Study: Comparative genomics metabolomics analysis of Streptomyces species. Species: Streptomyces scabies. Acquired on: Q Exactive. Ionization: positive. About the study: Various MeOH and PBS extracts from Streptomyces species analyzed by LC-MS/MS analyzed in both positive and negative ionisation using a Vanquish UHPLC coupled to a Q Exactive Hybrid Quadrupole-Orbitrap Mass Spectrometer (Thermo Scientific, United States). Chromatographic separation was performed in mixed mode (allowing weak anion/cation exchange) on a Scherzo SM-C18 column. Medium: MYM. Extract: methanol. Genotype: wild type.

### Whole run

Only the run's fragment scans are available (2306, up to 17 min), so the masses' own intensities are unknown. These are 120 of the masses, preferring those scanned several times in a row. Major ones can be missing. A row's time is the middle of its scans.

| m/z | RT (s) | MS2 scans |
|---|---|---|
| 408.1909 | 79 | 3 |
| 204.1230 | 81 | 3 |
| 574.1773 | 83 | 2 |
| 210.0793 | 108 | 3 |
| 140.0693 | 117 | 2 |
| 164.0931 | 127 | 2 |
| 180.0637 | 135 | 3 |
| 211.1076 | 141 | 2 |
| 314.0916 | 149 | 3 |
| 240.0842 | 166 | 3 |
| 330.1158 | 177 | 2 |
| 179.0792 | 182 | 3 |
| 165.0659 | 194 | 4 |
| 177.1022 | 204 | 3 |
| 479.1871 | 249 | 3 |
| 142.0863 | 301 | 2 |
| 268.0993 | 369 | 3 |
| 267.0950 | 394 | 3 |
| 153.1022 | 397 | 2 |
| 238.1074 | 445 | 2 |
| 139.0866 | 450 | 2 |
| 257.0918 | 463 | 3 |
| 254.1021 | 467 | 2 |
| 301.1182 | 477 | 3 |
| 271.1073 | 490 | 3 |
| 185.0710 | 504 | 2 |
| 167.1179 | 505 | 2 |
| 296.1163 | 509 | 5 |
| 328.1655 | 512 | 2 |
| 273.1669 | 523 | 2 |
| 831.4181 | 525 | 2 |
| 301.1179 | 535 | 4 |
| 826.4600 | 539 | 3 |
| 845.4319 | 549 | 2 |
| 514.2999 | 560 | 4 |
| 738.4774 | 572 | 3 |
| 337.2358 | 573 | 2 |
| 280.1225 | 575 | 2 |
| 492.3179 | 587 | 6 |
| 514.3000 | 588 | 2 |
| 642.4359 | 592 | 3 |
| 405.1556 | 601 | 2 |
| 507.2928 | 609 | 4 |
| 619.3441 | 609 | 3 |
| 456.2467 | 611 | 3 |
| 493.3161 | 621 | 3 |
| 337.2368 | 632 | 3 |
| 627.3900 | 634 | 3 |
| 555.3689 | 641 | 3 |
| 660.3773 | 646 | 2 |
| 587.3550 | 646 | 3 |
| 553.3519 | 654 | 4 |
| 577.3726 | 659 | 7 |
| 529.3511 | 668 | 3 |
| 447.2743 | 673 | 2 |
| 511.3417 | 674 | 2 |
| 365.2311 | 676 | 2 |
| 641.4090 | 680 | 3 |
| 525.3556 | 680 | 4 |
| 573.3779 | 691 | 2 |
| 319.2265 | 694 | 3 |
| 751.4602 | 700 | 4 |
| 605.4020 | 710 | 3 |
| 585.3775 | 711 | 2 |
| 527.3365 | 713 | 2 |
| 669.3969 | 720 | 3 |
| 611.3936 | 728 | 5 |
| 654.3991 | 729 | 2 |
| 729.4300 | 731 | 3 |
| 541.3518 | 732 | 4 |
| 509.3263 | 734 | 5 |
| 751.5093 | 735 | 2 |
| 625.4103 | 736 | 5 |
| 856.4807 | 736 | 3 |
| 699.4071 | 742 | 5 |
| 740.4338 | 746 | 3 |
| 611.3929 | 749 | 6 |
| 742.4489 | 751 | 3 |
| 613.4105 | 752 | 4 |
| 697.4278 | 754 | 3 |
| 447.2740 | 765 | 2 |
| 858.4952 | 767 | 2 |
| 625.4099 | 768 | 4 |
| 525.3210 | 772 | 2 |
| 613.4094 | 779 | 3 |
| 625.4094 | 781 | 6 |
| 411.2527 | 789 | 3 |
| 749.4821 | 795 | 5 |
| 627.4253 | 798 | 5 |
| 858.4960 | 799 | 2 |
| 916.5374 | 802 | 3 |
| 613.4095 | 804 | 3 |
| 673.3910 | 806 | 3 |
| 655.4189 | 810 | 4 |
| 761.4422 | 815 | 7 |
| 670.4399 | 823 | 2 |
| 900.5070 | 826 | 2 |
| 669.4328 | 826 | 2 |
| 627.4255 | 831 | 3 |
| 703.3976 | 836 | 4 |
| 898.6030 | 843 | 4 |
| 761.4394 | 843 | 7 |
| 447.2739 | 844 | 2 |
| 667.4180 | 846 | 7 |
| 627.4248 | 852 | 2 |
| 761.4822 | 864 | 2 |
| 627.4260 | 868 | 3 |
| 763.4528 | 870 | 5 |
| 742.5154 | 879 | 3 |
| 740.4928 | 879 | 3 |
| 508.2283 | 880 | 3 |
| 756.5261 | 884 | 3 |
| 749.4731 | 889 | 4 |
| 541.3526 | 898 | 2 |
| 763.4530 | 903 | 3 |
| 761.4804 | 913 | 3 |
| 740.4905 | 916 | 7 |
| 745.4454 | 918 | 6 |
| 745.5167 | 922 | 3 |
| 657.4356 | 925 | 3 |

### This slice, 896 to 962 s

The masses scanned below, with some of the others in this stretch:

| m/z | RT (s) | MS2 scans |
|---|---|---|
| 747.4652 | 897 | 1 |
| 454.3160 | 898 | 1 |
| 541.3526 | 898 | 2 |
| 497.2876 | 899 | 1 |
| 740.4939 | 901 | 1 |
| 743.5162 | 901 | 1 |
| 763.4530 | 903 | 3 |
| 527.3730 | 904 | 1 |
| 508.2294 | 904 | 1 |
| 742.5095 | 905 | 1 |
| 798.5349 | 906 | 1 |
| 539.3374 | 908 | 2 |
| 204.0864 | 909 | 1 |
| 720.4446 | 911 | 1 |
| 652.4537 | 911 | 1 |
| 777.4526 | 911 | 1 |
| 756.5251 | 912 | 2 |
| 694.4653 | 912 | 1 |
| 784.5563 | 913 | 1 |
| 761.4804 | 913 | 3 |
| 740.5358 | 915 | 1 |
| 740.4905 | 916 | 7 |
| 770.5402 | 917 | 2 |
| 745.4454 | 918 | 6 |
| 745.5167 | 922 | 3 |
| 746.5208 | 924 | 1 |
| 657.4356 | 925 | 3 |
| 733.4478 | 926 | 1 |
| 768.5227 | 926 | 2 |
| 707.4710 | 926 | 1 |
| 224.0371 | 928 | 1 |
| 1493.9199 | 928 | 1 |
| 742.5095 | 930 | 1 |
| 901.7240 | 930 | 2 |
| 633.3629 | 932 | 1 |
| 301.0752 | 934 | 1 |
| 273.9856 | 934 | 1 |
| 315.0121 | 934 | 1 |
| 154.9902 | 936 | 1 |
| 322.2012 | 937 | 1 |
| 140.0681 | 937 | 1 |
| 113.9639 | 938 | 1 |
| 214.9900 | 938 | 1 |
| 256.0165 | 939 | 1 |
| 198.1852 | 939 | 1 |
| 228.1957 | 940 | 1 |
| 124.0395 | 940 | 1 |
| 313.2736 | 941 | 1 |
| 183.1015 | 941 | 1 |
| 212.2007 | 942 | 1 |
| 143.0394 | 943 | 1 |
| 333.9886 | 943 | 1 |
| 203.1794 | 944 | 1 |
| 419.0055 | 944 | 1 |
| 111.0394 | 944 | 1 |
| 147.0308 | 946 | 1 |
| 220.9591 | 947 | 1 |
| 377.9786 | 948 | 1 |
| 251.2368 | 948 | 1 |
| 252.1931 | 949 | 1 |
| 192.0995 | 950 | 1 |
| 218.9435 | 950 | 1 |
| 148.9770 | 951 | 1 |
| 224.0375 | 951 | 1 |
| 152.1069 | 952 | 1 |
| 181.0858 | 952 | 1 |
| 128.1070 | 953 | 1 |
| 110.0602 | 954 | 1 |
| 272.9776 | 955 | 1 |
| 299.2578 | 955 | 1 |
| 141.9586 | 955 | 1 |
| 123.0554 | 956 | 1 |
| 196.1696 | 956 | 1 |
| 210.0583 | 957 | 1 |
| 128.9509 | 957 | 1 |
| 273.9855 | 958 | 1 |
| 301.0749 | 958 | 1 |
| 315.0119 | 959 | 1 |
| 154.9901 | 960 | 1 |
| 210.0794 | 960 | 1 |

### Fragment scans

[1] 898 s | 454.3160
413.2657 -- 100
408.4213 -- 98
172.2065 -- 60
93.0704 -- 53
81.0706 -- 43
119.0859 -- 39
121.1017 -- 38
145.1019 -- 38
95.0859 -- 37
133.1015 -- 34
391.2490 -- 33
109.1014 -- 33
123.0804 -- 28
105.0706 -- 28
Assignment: Best ion formula, uncertain: C25H44NO6+.
Assigned peaks:
  391.2490 = C23H35O5+
  172.2065 = C11H26N+
  145.1019 = C11H13+
  133.1015 = C10H13+
  123.0804 = C8H11O+
  121.1017 = C9H13+
  119.0859 = C9H11+
  109.1014 = C8H13+
  105.0706 = C8H9+
  95.0859 = C7H11+
  93.0704 = C7H9+
  81.0706 = C6H9+

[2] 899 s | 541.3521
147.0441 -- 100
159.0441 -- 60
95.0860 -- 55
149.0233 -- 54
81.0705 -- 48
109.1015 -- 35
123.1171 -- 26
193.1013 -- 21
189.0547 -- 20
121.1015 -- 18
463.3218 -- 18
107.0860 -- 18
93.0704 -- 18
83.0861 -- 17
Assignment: Level 4: C33H48O6 | [M+H]+.
Assigned peaks:
  463.3218 = C31H43O3+
  193.1013 = C15H13+
  189.0547 = C11H9O3+
  159.0441 = C10H7O2+
  149.0233 = C8H5O3+
  147.0441 = C9H7O2+
  123.1171 = C9H15+
  121.1015 = C9H13+
  109.1015 = C8H13+
  107.0860 = C8H11+
  95.0860 = C7H11+
  93.0704 = C7H9+
  83.0861 = C6H11+
  81.0705 = C6H9+

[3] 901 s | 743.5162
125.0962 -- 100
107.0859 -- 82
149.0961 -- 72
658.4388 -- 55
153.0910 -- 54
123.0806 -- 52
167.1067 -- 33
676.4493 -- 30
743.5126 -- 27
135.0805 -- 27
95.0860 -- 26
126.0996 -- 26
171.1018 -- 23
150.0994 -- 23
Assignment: Small ions: 171.1018 C9H15O3+, 149.0961 C10H13O+, 135.0805 C9H11O+, 125.0962 C8H13O+, 123.0806 C8H11O+, 107.0859 C8H11+, 95.0860 C7H11+. No formula scored well. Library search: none.

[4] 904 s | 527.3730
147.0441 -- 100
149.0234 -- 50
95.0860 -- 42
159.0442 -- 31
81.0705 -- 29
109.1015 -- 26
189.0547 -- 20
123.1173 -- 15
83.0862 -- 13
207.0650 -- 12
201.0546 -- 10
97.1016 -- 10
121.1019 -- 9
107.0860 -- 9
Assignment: Best ion formula, uncertain: C33H51O5+.
Assigned peaks:
  207.0650 = C11H11O4+
  201.0546 = C12H9O3+
  189.0547 = C11H9O3+
  159.0442 = C10H7O2+
  149.0234 = C8H5O3+
  147.0441 = C9H7O2+
  123.1173 = C9H15+
  121.1019 = C9H13+
  109.1015 = C8H13+
  107.0860 = C8H11+
  97.1016 = C7H13+
  95.0860 = C7H11+
  83.0862 = C6H11+
  81.0705 = C6H9+

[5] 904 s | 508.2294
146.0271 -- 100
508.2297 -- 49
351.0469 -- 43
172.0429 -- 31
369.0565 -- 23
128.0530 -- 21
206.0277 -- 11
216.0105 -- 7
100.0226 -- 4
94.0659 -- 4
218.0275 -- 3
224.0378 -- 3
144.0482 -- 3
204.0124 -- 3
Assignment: Candidate ion formulas, none certain: C25H38N3O4S2+ 0.15. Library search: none.

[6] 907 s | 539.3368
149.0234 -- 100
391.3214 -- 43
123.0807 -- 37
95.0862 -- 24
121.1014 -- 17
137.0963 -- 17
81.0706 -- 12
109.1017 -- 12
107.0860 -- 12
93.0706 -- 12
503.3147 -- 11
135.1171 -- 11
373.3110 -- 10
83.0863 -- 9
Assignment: Best ion formula, uncertain: C33H47O6+. This ion alone may not settle the call.
Assigned peaks:
  391.3214 = C25H43O3+
  373.3110 = C25H41O2+
  149.0234 = C8H5O3+
  137.0963 = C9H13O+
  135.1171 = C10H15+
  123.0807 = C8H11O+
  121.1014 = C9H13+
  109.1017 = C8H13+
  107.0860 = C8H11+
  95.0862 = C7H11+
  93.0706 = C7H9+
  83.0863 = C6H11+
  81.0706 = C6H9+

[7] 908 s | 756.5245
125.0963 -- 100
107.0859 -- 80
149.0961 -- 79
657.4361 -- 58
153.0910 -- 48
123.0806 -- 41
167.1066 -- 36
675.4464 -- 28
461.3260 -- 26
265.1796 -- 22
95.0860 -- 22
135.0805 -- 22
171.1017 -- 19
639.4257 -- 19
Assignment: Tentatively COCC1(O)OC(C2CC(C)C(C3(C)CCC(C4(C)CC(C)C5(OC(CC6CCC(C)C(C(C)C(=O)O)O6)CC(OC)C5C)O4)O3)O2)C(C)CC1C or a related isomer (C41H70O11, [M+NH4]+).
Assigned peaks:
  675.4464 = C39H63O9+
  657.4361 = C39H61O8+
  639.4257 = C39H59O7+
  461.3260 = C28H45O5+
  265.1796 = C16H25O3+
  171.1017 = C9H15O3+
  167.1066 = C10H15O2+
  153.0910 = C9H13O2+
  149.0961 = C10H13O+
  135.0805 = C9H11O+
  125.0963 = C8H13O+
  123.0806 = C8H11O+
  107.0859 = C8H11+
  95.0860 = C7H11+

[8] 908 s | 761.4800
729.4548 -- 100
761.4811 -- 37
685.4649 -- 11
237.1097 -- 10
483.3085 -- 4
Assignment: Comes out with scan 7, and the two masses fit one molecule, C41H70O11, as [M+NH4]+ there and [M+Na]+ here. Going by this scan only: Tentatively COC1CC(CC2CCC(C)C(C(C)C(=O)O)O2)OC2(OC(C)(C3CCC(C)(C4OC(C5OC(CO)(OC)C(C)CC5C)CC4C)O3)CC2C)C1C or a related isomer (C41H70O11, [M+Na]+).
Structure candidates for C41H70O11 [M+Na]+, most likely first:
  COC1CC(CC2CCC(C)C(C(C)C(=O)O)O2)OC2(OC(C)(C3CCC(C)(C4OC(C5OC(CO)(OC)C(C)CC5C)CC4C)O3)CC2C)C1C: 9%
  COC1CC(CC2CCC(C)C(C(C)C(=O)O)O2)OC2(OC(C)(C3CCC(C)(C4OC(C5OC(OC)(OC)C(C)CC5C)CC4C)O3)CC2C)C1C (in silico): 4%
  not listed: 87%
Assigned peaks:
  761.4811 = precursor
  729.4548 = C40H66NaO10+
  685.4649 = C39H66NaO8+
  237.1097 = C11H18NaO4+

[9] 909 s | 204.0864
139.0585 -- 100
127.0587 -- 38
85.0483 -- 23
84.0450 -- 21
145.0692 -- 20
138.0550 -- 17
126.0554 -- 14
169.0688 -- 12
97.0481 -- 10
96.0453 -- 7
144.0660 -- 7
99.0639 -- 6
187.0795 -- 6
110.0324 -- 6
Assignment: Ion formula C8H14NO5+; adduct and structure open. Some main peaks are unassigned, so the spectrum may be mixed.

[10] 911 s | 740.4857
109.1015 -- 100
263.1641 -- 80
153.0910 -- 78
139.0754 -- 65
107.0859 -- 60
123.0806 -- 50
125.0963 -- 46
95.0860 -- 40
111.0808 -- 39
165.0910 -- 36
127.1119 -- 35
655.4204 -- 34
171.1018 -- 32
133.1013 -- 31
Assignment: Candidate ion formulas, none certain: C40H71NO9P+ 0.75. If right, neutral C40H70NO9P, [M+H]+. Under C40H71NO9P+: peaks explained: 263.1641 C16H23O3+, 171.1018 C9H15O3+, 165.0910 C10H13O2+, 153.0910 C9H13O2+, 139.0754 C8H11O2+, 133.1013 C10H13+, 127.1119 C8H15O+, 125.0963 C8H13O+, 123.0806 C8H11O+, 111.0808 C7H11O+, 109.1015 C8H13+, 107.0859 C8H11+, 95.0860 C7H11+. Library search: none.

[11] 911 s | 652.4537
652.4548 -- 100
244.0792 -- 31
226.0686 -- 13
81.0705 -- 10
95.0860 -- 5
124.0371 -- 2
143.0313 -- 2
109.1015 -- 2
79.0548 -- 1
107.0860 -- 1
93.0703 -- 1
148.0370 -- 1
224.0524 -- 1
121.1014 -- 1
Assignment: C38H63NNaO6+; most likely C38H63NO6 as [M+Na]+. No structure assigned.
Assigned peaks:
  652.4548 = precursor
  244.0792 = C8H15NNaO6+
  226.0686 = C8H13NNaO5+
  148.0370 = C6H7NNaO2+
  143.0313 = C4H8NaO4+
  124.0371 = C4H7NNaO2+
  109.1015 = C8H13+
  107.0860 = C8H11+
  95.0860 = C7H11+
  93.0703 = C7H9+
  81.0705 = C6H9+
  79.0548 = C6H7+

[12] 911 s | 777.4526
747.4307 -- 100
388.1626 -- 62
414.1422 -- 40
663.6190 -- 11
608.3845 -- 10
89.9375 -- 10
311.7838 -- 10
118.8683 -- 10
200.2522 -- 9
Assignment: Elutes with scan 7, and the two masses fit one molecule, C41H70O11, as [M+NH4]+ there and [M+K]+ here. That would make the ion C41H70KO11+.

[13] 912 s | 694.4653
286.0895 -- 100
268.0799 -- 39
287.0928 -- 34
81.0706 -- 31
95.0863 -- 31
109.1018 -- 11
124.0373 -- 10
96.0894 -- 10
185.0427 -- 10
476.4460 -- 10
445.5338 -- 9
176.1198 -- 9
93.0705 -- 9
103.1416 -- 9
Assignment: Best ion formula, uncertain: C40H65NNaO7+.
Assigned peaks:
  476.4460 = C31H58NO2+
  286.0895 = C10H17NNaO7+
  268.0799 = C10H15NNaO6+
  185.0427 = C6H10NaO5+
  124.0373 = C4H7NNaO2+
  109.1018 = C8H13+
  95.0863 = C7H11+
  93.0705 = C7H9+
  81.0706 = C6H9+

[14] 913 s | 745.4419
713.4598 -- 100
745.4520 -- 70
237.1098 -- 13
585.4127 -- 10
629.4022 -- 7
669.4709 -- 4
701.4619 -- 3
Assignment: Candidate ion formulas, none certain: C40H67NaO9P+ 0.12. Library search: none.

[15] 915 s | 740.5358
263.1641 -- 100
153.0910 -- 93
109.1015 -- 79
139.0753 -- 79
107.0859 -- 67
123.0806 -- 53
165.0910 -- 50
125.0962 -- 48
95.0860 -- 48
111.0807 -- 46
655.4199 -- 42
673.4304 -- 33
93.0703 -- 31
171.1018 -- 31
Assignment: Small ions: 171.1018 C9H15O3+, 125.0962 C8H13O+, 123.0806 C8H11O+, 111.0807 C7H11O+, 109.1015 C8H13+, 107.0859 C8H11+, 95.0860 C7H11+, 93.0703 C7H9+. Candidate ion formulas, none certain: C47H70N3O4+ 0.16. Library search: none.

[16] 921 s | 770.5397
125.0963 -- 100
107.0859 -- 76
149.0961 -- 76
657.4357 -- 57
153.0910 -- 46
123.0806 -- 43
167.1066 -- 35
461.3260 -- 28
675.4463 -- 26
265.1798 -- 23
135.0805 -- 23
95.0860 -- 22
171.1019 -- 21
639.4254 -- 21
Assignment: C42H76NO11+; most likely C42H72O11 as [M+NH4]+. No structure assigned.
Assigned peaks:
  675.4463 = C39H63O9+
  657.4357 = C39H61O8+
  639.4254 = C39H59O7+
  461.3260 = C28H45O5+
  265.1798 = C16H25O3+
  171.1019 = C9H15O3+
  167.1066 = C10H15O2+
  153.0910 = C9H13O2+
  149.0961 = C10H13O+
  135.0805 = C9H11O+
  125.0963 = C8H13O+
  123.0806 = C8H11O+
  107.0859 = C8H11+
  95.0860 = C7H11+

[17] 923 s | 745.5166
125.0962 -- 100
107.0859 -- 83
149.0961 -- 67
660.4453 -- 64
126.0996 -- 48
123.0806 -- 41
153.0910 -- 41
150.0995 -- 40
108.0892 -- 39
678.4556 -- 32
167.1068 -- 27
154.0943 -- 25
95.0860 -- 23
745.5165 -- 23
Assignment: Small ions: 167.1068 C10H15O2+, 149.0961 C10H13O+, 125.0962 C8H13O+, 123.0806 C8H11O+, 107.0859 C8H11+, 95.0860 C7H11+. No formula scored well. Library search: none.

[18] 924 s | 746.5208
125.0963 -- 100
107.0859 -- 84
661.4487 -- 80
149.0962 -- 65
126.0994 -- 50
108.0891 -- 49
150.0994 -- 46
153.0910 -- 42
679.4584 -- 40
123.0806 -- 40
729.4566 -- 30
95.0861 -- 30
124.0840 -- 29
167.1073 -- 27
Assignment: Best ion formula, uncertain: C43H72NO9+.
Assigned peaks:
  679.4584 = C42H63O7+
  661.4487 = C42H61O6+
  167.1073 = C10H15O2+
  153.0910 = C9H13O2+
  149.0962 = C10H13O+
  125.0963 = C8H13O+
  123.0806 = C8H11O+
  107.0859 = C8H11+
  95.0861 = C7H11+

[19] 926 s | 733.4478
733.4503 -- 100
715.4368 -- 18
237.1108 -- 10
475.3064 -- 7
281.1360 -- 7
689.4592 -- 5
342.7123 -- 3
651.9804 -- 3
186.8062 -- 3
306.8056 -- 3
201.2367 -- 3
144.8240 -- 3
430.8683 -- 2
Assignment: C39H66NaO11+; most likely C39H66O11 as [M+Na]+. No structure assigned.

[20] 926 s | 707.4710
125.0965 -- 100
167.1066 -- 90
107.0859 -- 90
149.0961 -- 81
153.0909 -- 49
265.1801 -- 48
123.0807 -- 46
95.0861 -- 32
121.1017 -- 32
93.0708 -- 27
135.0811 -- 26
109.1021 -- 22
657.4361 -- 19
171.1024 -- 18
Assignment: Ion formula C40H67O10+; adduct and structure open.
Assigned peaks:
  657.4361 = C39H61O8+
  265.1801 = C16H25O3+
  171.1024 = C9H15O3+
  167.1066 = C10H15O2+
  153.0909 = C9H13O2+
  149.0961 = C10H13O+
  135.0811 = C9H11O+
  125.0965 = C8H13O+
  123.0807 = C8H11O+
  121.1017 = C9H13+
  109.1021 = C8H13+
  107.0859 = C8H11+
  95.0861 = C7H11+
  93.0708 = C7H9+

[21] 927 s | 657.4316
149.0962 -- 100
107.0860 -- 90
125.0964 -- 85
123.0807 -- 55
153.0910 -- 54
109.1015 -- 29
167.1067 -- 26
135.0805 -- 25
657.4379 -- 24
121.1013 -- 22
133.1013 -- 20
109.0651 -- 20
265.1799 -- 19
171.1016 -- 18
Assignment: Small ions: 171.1016 C9H15O3+, 149.0962 C10H13O+, 135.0805 C9H11O+, 133.1013 C10H13+, 125.0964 C8H13O+, 123.0807 C8H11O+, 121.1013 C9H13+, 109.1015 C8H13+, 109.0651 C7H9O+, 107.0860 C8H11+. No formula scored well. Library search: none.

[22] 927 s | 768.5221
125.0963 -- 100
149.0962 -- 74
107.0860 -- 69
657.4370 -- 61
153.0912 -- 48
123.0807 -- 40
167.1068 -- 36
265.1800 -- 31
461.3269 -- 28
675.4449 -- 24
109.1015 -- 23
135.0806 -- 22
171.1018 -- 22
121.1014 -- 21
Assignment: Small ions: 171.1018 C9H15O3+, 153.0912 C9H13O2+, 149.0962 C10H13O+, 135.0806 C9H11O+, 125.0963 C8H13O+, 123.0807 C8H11O+, 121.1014 C9H13+, 109.1015 C8H13+, 107.0860 C8H11+. No formula scored well. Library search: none.

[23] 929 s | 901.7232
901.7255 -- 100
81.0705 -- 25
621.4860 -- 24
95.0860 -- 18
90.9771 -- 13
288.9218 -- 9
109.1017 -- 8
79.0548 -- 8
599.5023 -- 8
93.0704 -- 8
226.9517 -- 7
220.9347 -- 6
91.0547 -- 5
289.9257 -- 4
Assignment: Best ion formula, uncertain: C57H98NaO6+.
Assigned peaks:
  901.7255 = precursor
  621.4860 = C39H66NaO4+
  599.5023 = C37H68NaO4+
  109.1017 = C8H13+
  95.0860 = C7H11+
  93.0704 = C7H9+
  91.0547 = C7H7+
  81.0705 = C6H9+
  79.0548 = C6H7+

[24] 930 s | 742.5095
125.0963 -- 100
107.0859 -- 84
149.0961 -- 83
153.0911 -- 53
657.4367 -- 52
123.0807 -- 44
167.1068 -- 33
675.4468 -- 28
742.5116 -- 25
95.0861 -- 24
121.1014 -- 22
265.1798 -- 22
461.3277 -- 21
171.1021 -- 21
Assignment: [M+NH4]+ of C40H68O11; best candidate, uncertain: Nigericin, COC1CC(CC2CCC(C)C(C(C)C(=O)O)O2)OC2(OC(C)(C3CCC(C)(C4OC(C5OC(O)(CO)C(C)CC5C)CC4C)O3)CC2C)C1C.
Structure candidates for C40H68O11 [M+NH4]+, most likely first:
  Nigericin, COC1CC(CC2CCC(C)C(C(C)C(=O)O)O2)OC2(OC(C)(C3CCC(C)(C4OC(C5OC(O)(CO)C(C)CC5C)CC4C)O3)CC2C)C1C: 53%
  Abierixin, COC1CC(CC(O)CCC(C)C=C(C)C(=O)O)OC2(OC(C)(C3CCC(C)(C4OC(C5OC(O)(CO)C(C)CC5C)CC4C)O3)CC2C)C1C: 12%
  CC1CC(C)C(O)(CO)OC1C1CC(C)C(C2(C)CCC(C3(C)CC(C)C4(OC(CC5CCC(C)C(C(C)C(=O)O)O5)CC(CO)C4C)O3)O2)O1: 4%
  not listed: 31%
Assigned peaks:
  742.5116 = precursor
  675.4468 = C39H63O9+
  657.4367 = C39H61O8+
  461.3277 = C28H45O5+
  265.1798 = C16H25O3+
  171.1021 = C9H15O3+
  167.1068 = C10H15O2+
  153.0911 = C9H13O2+
  149.0961 = C10H13O+
  125.0963 = C8H13O+
  123.0807 = C8H11O+
  121.1014 = C9H13+
  107.0859 = C8H11+
  95.0861 = C7H11+

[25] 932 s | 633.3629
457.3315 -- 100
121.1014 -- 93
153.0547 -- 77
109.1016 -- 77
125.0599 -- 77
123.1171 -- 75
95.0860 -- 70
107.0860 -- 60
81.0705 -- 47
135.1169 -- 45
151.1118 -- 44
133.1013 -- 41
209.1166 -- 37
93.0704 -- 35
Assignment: Neutral losses: C6H8O6 to 457.3315. Small ions: 153.0547 C8H9O3+, 151.1118 C10H15O+, 135.1169 C10H15+, 133.1013 C10H13+, 125.0599 C7H9O2+, 123.1171 C9H15+, 121.1014 C9H13+, 109.1016 C8H13+, 107.0860 C8H11+, 95.0860 C7H11+, 93.0704 C7H9+. No formula scored well. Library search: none.

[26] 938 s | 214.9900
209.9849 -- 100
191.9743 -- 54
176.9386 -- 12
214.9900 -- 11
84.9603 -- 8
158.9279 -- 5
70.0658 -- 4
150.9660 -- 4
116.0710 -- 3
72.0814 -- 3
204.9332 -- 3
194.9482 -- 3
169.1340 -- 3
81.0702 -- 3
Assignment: Likely inorganic or metal-containing ion.

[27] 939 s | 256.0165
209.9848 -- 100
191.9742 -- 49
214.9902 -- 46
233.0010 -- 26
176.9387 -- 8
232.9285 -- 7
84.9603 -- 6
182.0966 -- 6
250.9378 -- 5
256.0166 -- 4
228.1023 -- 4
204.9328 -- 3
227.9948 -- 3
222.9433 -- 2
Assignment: Likely inorganic or metal-containing ion.

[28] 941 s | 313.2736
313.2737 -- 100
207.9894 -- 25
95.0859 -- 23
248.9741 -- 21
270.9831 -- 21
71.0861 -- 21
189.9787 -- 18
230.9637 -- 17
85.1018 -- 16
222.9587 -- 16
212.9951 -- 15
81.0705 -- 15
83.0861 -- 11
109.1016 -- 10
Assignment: Best ion formula, uncertain: C19H37O3+.

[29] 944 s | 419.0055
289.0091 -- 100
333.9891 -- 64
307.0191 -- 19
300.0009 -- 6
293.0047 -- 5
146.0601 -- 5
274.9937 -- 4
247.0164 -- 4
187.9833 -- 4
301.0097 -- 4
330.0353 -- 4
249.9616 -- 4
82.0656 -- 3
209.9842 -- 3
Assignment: Probably not a sample metabolite as such: iron adduct ion, FeC17H15O9+.

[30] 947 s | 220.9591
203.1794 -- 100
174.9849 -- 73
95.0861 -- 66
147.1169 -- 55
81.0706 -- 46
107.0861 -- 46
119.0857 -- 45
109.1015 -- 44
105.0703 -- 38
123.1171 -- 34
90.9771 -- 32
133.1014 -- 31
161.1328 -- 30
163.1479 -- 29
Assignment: No formula scored well. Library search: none.

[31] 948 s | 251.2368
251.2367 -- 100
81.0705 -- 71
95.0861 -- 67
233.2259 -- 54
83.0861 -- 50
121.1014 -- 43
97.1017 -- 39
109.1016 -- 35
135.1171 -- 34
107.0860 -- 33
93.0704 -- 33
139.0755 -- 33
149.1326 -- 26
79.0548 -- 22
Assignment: Ion formula C17H31O+; adduct and structure open.
Assigned peaks:
  251.2367 = precursor
  233.2259 = C17H29+
  149.1326 = C11H17+
  135.1171 = C10H15+
  121.1014 = C9H13+
  109.1016 = C8H13+
  107.0860 = C8H11+
  97.1017 = C7H13+
  95.0861 = C7H11+
  93.0704 = C7H9+
  83.0861 = C6H11+
  81.0705 = C6H9+
  79.0548 = C6H7+

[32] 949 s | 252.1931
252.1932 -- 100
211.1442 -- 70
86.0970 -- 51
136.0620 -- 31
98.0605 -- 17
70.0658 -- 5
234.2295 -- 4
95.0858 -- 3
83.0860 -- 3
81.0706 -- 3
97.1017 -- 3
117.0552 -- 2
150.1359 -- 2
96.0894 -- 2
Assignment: Small ions: 136.0620 C5H6N5+. No formula scored well. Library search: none.

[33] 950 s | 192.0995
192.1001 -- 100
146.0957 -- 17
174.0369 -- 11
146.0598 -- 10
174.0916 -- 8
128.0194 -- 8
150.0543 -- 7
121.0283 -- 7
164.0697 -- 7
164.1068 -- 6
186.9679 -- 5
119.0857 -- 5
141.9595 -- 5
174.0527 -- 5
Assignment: Neutral losses: C2H4 to 164.0697. Small ions: 146.0598 C9H8NO+. No formula scored well. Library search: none.

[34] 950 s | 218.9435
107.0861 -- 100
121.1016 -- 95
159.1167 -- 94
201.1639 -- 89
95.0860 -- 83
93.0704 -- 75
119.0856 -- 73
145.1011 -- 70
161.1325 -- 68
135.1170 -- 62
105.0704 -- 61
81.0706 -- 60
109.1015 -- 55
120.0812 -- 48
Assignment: No formula scored well. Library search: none.

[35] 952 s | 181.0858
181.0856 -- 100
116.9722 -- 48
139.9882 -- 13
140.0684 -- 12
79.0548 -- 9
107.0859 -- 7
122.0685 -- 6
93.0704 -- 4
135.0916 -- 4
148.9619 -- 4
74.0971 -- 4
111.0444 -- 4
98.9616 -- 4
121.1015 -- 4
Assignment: C10H13O3+; most likely C10H12O3 as [M+H]+. No structure assigned.

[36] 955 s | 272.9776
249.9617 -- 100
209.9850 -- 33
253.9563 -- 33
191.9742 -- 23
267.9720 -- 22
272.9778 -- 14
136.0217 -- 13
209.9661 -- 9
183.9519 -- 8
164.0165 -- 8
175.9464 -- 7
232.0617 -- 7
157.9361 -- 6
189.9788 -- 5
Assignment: Likely inorganic or metal-containing ion.

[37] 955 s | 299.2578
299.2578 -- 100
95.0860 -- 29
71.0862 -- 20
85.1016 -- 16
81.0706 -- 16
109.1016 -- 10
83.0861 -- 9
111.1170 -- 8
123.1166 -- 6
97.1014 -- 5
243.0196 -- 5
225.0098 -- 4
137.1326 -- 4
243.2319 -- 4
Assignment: Tentatively the lipid MG 15:0 (C18H36O4, [M+H-H2O]+).
Assigned peaks:
  299.2578 = precursor
  243.2319 = C15H31O2+
  137.1326 = C10H17+
  123.1166 = C9H15+
  111.1170 = C8H15+
  109.1016 = C8H13+
  97.1014 = C7H13+
  95.0860 = C7H11+
  85.1016 = C6H13+
  83.0861 = C6H11+
  81.0706 = C6H9+
  71.0862 = C5H11+

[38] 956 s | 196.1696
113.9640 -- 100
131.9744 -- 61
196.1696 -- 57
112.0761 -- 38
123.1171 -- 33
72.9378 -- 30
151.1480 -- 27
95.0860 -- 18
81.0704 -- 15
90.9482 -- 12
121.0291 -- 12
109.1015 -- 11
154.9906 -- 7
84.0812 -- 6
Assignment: Best ion formula, uncertain: C12H22NO+. Some main peaks are unassigned, so the spectrum may be mixed.

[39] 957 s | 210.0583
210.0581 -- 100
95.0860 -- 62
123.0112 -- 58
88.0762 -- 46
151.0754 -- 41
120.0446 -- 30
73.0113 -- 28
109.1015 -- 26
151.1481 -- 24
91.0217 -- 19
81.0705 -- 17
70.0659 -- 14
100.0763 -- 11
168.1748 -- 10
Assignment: Small ions: 95.0860 C7H11+. No formula scored well. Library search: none.

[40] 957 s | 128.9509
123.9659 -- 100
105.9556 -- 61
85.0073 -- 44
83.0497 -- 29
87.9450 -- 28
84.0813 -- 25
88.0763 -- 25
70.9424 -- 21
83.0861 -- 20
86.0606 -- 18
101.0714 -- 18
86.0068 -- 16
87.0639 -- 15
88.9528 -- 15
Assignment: No formula scored well. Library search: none.

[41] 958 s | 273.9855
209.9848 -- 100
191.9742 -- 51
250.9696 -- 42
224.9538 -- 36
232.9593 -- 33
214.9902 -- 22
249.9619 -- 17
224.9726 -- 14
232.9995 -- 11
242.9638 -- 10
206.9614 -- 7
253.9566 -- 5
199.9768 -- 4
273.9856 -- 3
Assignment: Likely inorganic or metal-containing ion.

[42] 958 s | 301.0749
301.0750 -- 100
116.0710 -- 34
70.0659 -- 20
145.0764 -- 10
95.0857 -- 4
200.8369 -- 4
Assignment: Best ion formula, uncertain: C14H13N4O2S+. A better scan would help confirm this.

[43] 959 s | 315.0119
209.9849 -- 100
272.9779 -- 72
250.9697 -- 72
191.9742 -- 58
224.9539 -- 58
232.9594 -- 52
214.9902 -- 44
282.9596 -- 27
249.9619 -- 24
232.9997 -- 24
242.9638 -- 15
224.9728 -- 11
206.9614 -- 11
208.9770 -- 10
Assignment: Likely inorganic or metal-containing ion.

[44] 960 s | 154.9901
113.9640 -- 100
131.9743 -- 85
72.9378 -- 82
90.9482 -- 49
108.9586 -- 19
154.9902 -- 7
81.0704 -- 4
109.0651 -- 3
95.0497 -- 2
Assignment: Likely inorganic or metal-containing ion.

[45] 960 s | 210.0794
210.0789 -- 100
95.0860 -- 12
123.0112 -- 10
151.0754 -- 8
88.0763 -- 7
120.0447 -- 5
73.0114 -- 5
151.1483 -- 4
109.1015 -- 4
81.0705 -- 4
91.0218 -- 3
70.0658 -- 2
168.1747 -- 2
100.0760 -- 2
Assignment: Likely 3[N-Morpholino]propane sulfonic acid, O=S(=O)(O)CCCN1CCOCC1 or a close isomer (C7H15NO4S, [M+H]+).
Structure candidates, most likely first:
  3[N-Morpholino]propane sulfonic acid, O=S(=O)(O)CCCN1CCOCC1 as [M+H]+: 24%
  3-[bis(2-hydroxyethyl)amino]propane-1-sulfonic acid, O=S(=O)(O)CCCN(CCO)CCO as [M+H-H2O]+: 9%
  not listed: 67%
Assigned peaks:
  210.0789 = precursor
  123.0112 = C3H7O3S+
  120.0447 = C7H6NO+
  100.0760 = C5H10NO+
  95.0860 = C7H11+
  91.0218 = C3H7OS+
  88.0763 = C4H10NO+
  81.0705 = C6H9+
  73.0114 = C3H5S+
  70.0658 = C4H8N+

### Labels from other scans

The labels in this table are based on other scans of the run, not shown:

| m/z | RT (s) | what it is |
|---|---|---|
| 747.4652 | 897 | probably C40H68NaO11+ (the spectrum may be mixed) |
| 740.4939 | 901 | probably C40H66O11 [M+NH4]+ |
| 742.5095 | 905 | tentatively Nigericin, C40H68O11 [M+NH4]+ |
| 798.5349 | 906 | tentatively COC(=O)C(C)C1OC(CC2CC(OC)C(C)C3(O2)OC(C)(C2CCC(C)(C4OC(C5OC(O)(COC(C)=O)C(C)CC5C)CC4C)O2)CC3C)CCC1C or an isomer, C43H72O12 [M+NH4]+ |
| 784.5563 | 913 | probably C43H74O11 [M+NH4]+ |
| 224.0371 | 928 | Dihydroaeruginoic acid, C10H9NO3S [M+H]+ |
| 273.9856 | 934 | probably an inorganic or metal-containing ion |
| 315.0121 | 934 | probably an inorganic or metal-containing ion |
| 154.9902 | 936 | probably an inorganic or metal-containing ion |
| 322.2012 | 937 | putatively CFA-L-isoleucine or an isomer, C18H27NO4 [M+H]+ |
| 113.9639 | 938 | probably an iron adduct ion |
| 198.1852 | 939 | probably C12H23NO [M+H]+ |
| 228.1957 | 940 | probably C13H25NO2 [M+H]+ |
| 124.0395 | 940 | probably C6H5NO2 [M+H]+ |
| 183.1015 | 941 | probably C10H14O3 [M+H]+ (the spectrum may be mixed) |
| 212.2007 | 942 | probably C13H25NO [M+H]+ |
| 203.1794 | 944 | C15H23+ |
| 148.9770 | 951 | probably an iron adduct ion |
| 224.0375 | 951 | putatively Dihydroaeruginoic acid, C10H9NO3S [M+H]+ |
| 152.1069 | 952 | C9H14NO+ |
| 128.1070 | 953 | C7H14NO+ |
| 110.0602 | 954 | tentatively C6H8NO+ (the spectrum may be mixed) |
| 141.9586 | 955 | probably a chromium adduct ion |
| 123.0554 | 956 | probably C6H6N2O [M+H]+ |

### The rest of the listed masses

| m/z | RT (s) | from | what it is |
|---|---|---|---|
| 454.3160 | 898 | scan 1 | tentatively C25H44NO6+ |
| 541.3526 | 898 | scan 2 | probably C33H48O6 [M+H]+ |
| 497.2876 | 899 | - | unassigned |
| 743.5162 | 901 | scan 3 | unassigned |
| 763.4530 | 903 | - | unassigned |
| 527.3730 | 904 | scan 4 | tentatively C33H51O5+ |
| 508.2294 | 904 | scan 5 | unassigned |
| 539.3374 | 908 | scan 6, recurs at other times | tentatively C33H47O6+ (perhaps background, or a peak's tail) |
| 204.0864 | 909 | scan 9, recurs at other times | probably C8H14NO5+ (the spectrum may be mixed) (perhaps background, or a peak's tail) |
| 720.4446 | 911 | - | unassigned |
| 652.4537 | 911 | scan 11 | probably C38H63NO6 [M+Na]+ |
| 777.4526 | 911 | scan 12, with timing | probably [M+K]+ of the molecule that gives 756.5251 (C41H70O11) |
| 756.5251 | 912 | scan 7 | tentatively COCC1(O)OC(C2CC(C)C(C3(C)CCC(C4(C)CC(C)C5(OC(CC6CCC(C)C(C(C)C(=O)O)O6)CC(OC)C5C)O4)O3)O2)C(C)CC1C or an isomer, C41H70O11 [M+NH4]+ |
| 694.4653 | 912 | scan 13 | tentatively C40H65NNaO7+ |
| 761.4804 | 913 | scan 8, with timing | tentatively COC1CC(CC2CCC(C)C(C(C)C(=O)O)O2)OC2(OC(C)(C3CCC(C)(C4OC(C5OC(CO)(OC)C(C)CC5C)CC4C)O3)CC2C)C1C or an isomer, C41H70O11 [M+Na]+, though it may just be [M+Na]+ of the molecule that gives 756.5251 (C41H70O11) |
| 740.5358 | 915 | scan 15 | unassigned |
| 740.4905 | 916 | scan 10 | unassigned |
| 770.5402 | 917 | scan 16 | probably C42H72O11 [M+NH4]+ |
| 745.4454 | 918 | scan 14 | unassigned |
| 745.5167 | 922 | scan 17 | unassigned |
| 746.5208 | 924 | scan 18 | tentatively C43H72NO9+ |
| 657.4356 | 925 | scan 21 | unassigned |
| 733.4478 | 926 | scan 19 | probably C39H66O11 [M+Na]+ |
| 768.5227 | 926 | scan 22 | unassigned |
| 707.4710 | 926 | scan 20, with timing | probably [M+H-H2O]+ of the molecule that gives 742.5095 (tentatively Nigericin) |
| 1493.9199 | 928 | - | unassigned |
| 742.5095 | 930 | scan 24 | tentatively Nigericin, C40H68O11 [M+NH4]+ |
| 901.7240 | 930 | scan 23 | tentatively C57H98NaO6+ |
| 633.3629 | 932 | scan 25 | unassigned |
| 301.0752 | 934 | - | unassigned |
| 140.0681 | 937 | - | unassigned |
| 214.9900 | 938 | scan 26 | probably an inorganic or metal-containing ion |
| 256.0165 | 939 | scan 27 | probably an inorganic or metal-containing ion |
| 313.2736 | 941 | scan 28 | tentatively C19H37O3+ |
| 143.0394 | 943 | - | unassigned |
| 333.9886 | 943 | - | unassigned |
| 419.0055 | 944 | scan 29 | probably an iron adduct ion |
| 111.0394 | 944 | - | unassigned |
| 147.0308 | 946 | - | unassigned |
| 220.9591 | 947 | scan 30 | unassigned |
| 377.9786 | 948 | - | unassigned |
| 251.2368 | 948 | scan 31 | C17H31O+ |
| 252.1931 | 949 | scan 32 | unassigned |
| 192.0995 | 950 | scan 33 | unassigned |
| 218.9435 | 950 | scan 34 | unassigned |
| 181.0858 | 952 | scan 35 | probably C10H12O3 [M+H]+ |
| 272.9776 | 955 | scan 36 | probably an inorganic or metal-containing ion |
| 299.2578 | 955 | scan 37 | tentatively MG 15:0, C18H36O4 [M+H-H2O]+ |
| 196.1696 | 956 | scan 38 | tentatively C12H22NO+ (the spectrum may be mixed) |
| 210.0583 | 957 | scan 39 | unassigned |
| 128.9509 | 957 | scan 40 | unassigned |
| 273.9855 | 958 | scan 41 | probably an inorganic or metal-containing ion |
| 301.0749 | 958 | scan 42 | tentatively C14H13N4O2S+ |
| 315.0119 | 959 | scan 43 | probably an inorganic or metal-containing ion |
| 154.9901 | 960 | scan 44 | probably an inorganic or metal-containing ion |
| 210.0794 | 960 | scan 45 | likely 3[N-Morpholino]propane sulfonic acid or an isomer, C7H15NO4S [M+H]+, usually a lab contaminant |

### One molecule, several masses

- At 912 s, 2 masses probably come from one molecule, tentatively COCC1(O)OC(C2CC(C)C(C3(C)CCC(C4(C)CC(C)C5(OC(CC6CCC(C)C(C(C)C(=O)O)O6)CC(OC)C5C)O4)O3)O2)C(C)CC1C or an isomer (C41H70O11): 756.5251 [M+NH4]+ and 777.4526 [M+K]+.
- At 930 s, 2 masses probably come from one molecule, tentatively Nigericin (C40H68O11): 742.5095 [M+NH4]+ and 707.4710 [M+H-H2O]+.